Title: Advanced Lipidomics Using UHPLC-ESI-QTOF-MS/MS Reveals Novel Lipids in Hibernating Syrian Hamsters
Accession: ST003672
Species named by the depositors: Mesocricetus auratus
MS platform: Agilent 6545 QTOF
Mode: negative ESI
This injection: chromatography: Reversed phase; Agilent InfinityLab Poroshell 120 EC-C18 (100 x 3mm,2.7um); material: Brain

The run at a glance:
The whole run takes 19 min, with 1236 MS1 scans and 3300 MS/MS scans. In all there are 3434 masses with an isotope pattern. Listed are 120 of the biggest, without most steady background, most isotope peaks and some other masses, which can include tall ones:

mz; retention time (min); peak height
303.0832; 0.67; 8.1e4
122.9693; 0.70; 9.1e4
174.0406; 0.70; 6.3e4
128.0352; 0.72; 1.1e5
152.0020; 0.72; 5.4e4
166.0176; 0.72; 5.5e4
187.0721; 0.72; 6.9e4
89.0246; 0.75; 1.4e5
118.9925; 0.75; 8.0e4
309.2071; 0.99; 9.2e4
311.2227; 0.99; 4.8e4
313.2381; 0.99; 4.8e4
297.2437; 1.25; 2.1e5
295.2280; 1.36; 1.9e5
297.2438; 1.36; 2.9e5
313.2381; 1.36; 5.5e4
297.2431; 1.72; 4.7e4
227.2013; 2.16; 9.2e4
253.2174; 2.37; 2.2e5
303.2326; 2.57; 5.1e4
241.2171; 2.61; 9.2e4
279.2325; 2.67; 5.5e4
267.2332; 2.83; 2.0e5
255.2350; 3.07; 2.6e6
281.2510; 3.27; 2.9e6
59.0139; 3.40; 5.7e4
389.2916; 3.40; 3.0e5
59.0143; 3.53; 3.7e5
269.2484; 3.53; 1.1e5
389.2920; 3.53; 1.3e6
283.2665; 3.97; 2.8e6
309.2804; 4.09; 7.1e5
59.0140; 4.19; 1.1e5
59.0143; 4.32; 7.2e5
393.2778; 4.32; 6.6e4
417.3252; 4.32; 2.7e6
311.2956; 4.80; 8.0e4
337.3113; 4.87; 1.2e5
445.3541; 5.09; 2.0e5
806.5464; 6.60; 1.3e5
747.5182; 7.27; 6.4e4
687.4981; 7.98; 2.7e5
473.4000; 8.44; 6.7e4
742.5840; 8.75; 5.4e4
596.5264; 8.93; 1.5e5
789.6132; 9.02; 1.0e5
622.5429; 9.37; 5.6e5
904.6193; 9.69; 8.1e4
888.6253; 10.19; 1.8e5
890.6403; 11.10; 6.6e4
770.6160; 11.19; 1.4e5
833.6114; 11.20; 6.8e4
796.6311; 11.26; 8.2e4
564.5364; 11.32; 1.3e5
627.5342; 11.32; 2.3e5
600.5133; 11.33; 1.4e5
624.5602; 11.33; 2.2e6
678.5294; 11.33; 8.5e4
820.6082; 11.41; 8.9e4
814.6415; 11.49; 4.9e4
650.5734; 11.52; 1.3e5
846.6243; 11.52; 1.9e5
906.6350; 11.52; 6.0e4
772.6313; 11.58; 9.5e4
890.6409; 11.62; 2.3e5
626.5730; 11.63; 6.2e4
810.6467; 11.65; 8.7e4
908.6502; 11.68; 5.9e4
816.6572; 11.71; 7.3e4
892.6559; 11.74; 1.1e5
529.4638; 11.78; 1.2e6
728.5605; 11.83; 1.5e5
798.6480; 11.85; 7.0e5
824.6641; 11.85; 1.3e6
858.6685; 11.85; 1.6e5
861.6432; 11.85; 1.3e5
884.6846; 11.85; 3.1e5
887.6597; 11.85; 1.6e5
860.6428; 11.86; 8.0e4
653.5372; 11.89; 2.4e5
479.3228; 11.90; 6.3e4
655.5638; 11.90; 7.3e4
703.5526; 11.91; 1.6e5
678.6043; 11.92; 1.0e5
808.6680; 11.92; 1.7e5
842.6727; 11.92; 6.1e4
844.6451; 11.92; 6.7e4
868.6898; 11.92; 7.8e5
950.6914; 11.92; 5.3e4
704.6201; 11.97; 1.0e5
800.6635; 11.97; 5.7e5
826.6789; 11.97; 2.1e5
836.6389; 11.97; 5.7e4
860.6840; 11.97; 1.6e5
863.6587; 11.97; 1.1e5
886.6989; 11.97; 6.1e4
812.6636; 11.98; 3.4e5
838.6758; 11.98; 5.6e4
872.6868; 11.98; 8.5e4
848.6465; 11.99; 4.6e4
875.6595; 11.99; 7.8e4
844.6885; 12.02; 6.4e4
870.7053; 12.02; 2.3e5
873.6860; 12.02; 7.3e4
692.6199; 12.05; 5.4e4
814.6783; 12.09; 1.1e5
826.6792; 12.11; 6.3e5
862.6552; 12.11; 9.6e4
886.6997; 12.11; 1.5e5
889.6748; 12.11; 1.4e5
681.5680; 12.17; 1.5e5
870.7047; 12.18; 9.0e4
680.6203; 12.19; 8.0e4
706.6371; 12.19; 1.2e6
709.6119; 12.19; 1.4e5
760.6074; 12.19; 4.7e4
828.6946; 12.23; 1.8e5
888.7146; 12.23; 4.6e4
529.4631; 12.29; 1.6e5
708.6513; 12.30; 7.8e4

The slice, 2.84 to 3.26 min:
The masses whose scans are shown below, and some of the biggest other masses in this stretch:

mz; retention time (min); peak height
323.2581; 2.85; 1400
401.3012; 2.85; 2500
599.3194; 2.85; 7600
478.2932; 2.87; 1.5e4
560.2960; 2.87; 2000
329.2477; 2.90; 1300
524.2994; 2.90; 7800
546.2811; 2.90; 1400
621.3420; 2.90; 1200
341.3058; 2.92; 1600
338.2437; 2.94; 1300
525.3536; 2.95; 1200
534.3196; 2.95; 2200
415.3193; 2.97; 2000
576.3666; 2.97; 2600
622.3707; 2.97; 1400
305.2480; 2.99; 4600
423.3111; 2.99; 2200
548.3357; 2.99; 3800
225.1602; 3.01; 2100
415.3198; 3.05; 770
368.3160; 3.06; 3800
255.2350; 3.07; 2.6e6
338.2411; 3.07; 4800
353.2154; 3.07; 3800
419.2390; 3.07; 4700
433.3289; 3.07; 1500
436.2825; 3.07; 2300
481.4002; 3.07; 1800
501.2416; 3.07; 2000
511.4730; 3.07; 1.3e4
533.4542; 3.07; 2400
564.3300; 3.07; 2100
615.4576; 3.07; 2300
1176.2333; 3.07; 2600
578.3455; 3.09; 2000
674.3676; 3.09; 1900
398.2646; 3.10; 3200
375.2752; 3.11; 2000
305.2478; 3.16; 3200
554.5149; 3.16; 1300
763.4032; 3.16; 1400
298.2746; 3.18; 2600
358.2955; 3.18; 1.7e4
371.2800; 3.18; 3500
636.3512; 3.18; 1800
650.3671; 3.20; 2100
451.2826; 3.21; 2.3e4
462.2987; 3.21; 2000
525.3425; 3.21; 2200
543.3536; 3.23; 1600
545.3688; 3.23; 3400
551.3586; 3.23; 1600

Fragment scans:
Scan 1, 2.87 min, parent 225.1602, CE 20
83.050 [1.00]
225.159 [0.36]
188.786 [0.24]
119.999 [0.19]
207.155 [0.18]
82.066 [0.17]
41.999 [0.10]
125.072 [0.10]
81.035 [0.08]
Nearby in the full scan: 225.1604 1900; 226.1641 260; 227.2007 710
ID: Likely formula C12H22N2O2 ([M-H]-, ion C12H21N2O2-).
Fragment ions: m/z 41.999 CNO-; m/z 81.035 C5H5O-; m/z 82.066 C5H8N-; m/z 83.050 C5H7O-; m/z 125.072 C6H9N2O-; m/z 225.159 C12H21N2O2- precursor

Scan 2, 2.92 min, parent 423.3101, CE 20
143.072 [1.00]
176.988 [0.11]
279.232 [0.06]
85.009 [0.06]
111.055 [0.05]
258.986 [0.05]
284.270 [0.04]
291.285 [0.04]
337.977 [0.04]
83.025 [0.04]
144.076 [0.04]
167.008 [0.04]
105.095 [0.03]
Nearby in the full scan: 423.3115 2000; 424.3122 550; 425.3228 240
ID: Best ion formula, uncertain: C25H43O5-.
Fragment ions: m/z 143.072 C7H11O3-; m/z 279.232 C18H31O2-

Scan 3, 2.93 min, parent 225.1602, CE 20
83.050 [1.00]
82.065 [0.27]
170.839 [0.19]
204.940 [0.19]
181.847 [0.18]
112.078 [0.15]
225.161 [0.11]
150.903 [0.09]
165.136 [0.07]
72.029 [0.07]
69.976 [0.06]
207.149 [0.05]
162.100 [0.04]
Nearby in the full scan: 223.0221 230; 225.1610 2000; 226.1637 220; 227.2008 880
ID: Ion formula C12H21N2O2-; adduct and structure open.
Ranked candidates for C12H22N2O2 [M-H]-: 17% 1,8-diazacyclotetradeca-7,14-diene-7,14-diol, OC1=NCCCCCC(O)=NCCCCC1; 83% not listed
Fragment ions: m/z 83.050 C5H7O-; m/z 207.149 C12H19N2O- (H2O lost); m/z 225.161 C12H21N2O2- precursor

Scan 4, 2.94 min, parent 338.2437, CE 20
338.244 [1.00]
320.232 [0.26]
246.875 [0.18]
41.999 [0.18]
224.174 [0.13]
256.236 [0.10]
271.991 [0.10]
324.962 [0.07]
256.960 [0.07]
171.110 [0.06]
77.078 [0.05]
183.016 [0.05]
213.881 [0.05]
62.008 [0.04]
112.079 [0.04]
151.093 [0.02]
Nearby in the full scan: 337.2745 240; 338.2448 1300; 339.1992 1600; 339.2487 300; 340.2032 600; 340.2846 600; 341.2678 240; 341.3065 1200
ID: Best ion formula, uncertain: C18H32N3O3-. Another ion of the same compound would help confirm this.

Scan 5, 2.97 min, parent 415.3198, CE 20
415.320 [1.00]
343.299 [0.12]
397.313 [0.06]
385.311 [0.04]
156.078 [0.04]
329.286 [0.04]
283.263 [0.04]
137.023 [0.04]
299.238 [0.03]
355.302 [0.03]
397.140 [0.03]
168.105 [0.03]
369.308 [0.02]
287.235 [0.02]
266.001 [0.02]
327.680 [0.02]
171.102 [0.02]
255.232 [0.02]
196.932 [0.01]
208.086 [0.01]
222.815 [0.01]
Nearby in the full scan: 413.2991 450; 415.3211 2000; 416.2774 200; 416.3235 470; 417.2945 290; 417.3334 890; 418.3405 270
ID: Ion formula C27H43O3-; adduct and structure open.
Fragment ions: m/z 171.102 C9H15O3-; m/z 255.232 C16H31O2-; m/z 283.263 C18H35O2-; m/z 299.238 C21H31O-; m/z 329.286 C23H37O- (C4H6O2 lost); m/z 343.299 C24H39O- (C3H4O2 lost); m/z 385.311 C26H41O2- (CH2O lost); m/z 415.320 C27H43O3- precursor

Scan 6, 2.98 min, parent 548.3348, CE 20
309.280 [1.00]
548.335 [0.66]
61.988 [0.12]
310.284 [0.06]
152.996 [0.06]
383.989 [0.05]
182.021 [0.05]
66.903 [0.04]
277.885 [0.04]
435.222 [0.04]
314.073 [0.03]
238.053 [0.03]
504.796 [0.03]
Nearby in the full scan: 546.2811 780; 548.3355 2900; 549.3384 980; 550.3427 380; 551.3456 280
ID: Best ion formula, uncertain: C27H51NO8P-. Likely class: Glycerophospholipids.
Fragment ions: m/z 152.996 C3H6O5P-; m/z 309.280 C20H37O2-; m/z 548.335 C27H51NO8P- precursor

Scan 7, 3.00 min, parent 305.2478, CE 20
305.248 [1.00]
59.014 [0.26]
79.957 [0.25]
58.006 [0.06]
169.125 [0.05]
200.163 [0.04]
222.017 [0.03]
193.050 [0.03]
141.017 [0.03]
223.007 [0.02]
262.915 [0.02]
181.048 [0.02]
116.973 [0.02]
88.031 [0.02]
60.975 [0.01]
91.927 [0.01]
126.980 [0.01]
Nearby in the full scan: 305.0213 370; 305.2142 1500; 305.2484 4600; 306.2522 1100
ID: Best ion formula, uncertain: C20H33O2-.

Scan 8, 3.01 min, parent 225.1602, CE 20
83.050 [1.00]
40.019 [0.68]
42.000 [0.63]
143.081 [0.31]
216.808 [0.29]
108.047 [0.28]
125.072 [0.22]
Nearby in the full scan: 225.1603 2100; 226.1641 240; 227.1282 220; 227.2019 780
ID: Best ion formula, uncertain: C12H21N2O2-.
Fragment ions: m/z 40.019 C2H2N-; m/z 83.050 C5H7O-; m/z 125.072 C6H9N2O-

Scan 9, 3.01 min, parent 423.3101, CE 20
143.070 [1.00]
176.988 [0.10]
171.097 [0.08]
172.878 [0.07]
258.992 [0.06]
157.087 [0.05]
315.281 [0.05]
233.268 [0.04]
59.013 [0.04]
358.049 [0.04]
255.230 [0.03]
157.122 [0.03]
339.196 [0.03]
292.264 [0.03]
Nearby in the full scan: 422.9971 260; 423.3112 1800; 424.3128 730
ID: Best ion formula, uncertain: C25H43O5-.
Fragment ions: m/z 143.070 C7H11O3-; m/z 157.087 C8H13O3-

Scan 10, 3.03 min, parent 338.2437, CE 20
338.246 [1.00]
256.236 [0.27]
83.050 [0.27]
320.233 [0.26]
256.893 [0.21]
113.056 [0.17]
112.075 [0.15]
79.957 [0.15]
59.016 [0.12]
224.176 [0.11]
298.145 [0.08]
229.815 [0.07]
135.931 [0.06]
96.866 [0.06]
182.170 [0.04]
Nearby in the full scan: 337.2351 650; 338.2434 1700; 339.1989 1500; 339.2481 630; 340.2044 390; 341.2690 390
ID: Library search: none. No confident formula. Mass differences fit H2O to 320.233. By mass alone: 83.050 C5H7O-.

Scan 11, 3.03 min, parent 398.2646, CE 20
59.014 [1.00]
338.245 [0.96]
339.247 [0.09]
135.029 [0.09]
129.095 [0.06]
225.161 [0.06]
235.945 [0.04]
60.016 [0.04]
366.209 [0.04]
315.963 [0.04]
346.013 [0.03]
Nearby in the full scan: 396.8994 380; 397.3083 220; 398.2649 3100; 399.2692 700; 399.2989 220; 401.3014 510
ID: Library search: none. Tentative formulas, best first: C20H36N3O5- 0.47. Mass differences fit C2H4O2 to 338.245. By mass alone: 59.014 C2H3O2-.

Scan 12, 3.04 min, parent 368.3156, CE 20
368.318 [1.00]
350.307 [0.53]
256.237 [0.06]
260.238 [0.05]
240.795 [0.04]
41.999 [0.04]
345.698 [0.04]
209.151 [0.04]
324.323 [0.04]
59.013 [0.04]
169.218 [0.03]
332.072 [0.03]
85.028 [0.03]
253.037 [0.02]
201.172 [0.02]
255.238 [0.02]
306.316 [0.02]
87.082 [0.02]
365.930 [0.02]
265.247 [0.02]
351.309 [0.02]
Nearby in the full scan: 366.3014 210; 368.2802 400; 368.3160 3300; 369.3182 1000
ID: Ion formula C22H42NO3-; adduct and structure open.
Fragment ions: m/z 41.999 CNO-; m/z 59.013 C2H3O2-; m/z 350.307 C22H40NO2- (H2O lost); m/z 368.318 C22H42NO3- precursor

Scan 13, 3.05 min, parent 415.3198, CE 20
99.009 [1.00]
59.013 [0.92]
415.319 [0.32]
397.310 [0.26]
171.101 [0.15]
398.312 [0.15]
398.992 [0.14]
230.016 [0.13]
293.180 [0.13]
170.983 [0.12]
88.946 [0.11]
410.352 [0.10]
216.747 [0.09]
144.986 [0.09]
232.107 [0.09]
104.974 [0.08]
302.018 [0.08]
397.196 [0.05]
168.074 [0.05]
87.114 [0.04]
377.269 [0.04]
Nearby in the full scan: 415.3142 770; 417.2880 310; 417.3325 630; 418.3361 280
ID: Best ion formula, uncertain: C27H43O3-. A better scan would help confirm this.
Fragment ions: m/z 59.013 C2H3O2-; m/z 99.009 C4H3O3-; m/z 397.310 C27H41O2- (H2O lost); m/z 415.319 C27H43O3- precursor

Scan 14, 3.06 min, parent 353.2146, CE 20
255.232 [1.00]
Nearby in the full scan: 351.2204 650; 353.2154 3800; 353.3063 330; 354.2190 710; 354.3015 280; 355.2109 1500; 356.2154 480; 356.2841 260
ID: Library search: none. Tentative formulas, best first: C20H33O3S- 0.26.

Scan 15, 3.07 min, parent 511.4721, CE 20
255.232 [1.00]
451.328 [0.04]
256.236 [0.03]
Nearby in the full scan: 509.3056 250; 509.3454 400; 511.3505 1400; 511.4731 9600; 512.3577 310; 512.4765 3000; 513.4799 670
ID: Ion formula C32H63O4-; adduct and structure open.
Fragment ions: m/z 255.232 C16H31O2-

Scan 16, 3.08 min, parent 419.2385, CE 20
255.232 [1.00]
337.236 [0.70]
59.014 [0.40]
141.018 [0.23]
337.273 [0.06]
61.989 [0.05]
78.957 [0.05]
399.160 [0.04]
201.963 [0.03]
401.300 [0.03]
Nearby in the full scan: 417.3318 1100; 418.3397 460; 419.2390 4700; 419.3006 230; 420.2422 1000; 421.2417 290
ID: Best ion formula, uncertain: C22H34F3O4-. Another ion of the same compound would help confirm this.
Fragment ions: m/z 59.014 C2H3O2-; m/z 141.018 C4H4F3O2-; m/z 255.232 C16H31O2-

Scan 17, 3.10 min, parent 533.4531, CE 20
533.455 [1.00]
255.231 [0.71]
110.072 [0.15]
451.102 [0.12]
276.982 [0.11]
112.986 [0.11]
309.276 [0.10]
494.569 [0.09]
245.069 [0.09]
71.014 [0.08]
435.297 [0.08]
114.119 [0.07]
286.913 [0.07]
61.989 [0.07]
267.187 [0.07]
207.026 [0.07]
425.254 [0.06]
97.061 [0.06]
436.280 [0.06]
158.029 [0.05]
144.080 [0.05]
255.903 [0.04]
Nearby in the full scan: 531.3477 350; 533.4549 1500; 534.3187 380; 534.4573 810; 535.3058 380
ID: Ion formula C32H62NaO4-; adduct and structure open. Another ion of the same compound would help confirm this.

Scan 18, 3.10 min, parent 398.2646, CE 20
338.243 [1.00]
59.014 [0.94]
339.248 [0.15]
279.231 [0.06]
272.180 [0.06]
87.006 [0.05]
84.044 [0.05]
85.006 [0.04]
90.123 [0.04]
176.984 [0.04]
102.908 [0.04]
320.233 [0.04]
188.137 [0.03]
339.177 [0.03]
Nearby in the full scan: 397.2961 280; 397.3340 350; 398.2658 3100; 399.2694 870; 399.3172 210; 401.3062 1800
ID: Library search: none. Tentative formulas, best first: C20H36N3O5- 0.37. Mass differences fit C2H4O2 to 338.243. By mass alone: 59.014 C2H3O2-.

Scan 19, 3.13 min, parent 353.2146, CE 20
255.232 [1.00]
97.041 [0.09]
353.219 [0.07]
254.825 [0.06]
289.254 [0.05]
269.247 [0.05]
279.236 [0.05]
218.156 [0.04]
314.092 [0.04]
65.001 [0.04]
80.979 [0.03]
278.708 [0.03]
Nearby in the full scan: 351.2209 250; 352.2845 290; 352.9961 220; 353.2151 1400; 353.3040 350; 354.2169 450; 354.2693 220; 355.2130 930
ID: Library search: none. Tentative formulas, best first: C20H33O3S- 0.13.

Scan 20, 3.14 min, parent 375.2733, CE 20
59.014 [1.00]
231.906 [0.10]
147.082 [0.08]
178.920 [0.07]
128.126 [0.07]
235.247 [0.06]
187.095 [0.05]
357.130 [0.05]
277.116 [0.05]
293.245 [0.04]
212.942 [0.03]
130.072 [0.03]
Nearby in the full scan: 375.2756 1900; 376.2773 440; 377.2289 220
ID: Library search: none. Tentative formulas, best first: C20H39O6- 0.56. Top candidate: [M-H]- of C20H40O6. Assuming C20H39O6-: assigned ions: 147.082 C10H11O-, 59.014 C2H3O2-.

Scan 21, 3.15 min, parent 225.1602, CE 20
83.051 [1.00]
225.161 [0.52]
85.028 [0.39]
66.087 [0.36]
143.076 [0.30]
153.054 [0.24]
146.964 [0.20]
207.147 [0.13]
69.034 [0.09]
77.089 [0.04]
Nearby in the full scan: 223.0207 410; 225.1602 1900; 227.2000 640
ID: Ion formula C12H21N2O2-; adduct and structure open.

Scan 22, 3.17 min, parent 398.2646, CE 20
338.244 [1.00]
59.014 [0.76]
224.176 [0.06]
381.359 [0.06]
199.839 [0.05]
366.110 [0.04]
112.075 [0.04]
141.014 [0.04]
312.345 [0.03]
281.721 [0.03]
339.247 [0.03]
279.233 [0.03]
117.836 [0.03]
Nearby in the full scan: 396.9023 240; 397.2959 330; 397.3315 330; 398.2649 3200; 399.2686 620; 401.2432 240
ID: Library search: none. Tentative formulas, best first: C20H36N3O5- 0.45. Mass differences fit C2H4O2 to 338.244. By mass alone: 59.014 C2H3O2-.

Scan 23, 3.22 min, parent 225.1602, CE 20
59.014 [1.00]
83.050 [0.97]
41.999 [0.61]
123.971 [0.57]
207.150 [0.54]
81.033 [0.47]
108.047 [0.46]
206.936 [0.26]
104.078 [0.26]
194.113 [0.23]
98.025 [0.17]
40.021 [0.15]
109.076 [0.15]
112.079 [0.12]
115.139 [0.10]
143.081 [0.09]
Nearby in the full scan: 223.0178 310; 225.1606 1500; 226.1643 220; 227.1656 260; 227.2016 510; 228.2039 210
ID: Ion formula C12H21N2O2-; adduct and structure open.
Fragment ions: m/z 41.999 CNO-; m/z 59.014 C2H3O2-; m/z 81.033 C5H5O-; m/z 83.050 C5H7O-; m/z 98.025 C4H4NO2-; m/z 109.076 C6H9N2-; m/z 207.150 C12H19N2O- (H2O lost)

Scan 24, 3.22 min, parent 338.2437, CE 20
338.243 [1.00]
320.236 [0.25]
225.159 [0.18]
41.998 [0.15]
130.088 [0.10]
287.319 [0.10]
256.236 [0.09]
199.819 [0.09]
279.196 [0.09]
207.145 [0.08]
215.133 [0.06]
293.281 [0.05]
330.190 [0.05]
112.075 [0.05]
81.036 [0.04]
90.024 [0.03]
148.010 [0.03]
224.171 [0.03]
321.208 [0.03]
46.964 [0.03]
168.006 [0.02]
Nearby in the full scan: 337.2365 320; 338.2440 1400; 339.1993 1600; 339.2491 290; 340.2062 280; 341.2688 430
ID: Best ion formula, uncertain: C18H32N3O3-. Another ion of the same compound would help confirm this.

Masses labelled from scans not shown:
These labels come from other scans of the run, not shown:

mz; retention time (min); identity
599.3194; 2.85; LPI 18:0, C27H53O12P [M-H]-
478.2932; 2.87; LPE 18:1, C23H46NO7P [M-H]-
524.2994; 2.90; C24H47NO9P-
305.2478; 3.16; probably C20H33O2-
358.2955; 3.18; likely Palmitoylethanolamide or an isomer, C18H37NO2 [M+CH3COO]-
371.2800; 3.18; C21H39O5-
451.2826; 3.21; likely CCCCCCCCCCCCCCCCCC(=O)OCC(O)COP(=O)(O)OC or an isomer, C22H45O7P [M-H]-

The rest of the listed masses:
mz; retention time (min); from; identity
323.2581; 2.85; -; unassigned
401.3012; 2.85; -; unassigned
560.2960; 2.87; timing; probably [M-H+CH3COONa]- of the molecule that gives 478.2932 (LPE 18:1)
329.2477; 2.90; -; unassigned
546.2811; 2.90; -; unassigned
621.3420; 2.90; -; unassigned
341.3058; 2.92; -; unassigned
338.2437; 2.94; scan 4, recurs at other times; tentatively C18H32N3O3- (perhaps background, or a peak's tail)
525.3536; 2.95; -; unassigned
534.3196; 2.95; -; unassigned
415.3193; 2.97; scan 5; C27H43O3-
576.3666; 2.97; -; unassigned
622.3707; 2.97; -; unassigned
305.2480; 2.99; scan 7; tentatively C20H33O2-
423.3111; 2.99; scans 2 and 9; tentatively C25H43O5-
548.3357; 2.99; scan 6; tentatively C27H51NO8P-
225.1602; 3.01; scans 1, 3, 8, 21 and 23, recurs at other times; probably C12H22N2O2 [M-H]- (perhaps background, or a peak's tail)
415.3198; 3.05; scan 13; tentatively C27H43O3-
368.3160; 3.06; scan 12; C22H42NO3-
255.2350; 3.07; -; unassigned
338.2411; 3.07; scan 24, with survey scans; probably an isotope peak of 337.2356, and not the ion that its scan alone suggests
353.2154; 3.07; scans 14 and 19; unassigned
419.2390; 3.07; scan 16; tentatively C22H34F3O4-
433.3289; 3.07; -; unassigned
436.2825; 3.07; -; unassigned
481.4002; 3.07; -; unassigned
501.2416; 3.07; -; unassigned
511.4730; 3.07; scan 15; C32H63O4-
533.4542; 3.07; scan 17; probably C32H62NaO4-
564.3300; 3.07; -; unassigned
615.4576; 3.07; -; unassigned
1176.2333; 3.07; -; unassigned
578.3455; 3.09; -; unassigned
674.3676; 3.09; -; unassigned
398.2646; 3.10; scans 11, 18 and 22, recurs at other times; unassigned (perhaps background, or a peak's tail)
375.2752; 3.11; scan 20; unassigned
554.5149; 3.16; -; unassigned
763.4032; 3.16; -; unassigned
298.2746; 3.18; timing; probably [M-H]- of the molecule that gives 358.2955 (likely Palmitoylethanolamide or an isomer)
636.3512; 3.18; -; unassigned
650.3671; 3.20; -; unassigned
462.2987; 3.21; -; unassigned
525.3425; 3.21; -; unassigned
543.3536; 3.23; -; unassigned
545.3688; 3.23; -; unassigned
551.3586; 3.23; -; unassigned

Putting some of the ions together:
- At 2.87 min, 2 masses probably come from one molecule, LPE 18:1 (C23H46NO7P): 478.2932 [M-H]- and 560.2960 [M-H+CH3COONa]-.
- At 3.18 min, 2 masses probably come from one molecule, likely Palmitoylethanolamide or an isomer (C18H37NO2): 358.2955 [M+CH3COO]- and 298.2746 [M-H]-.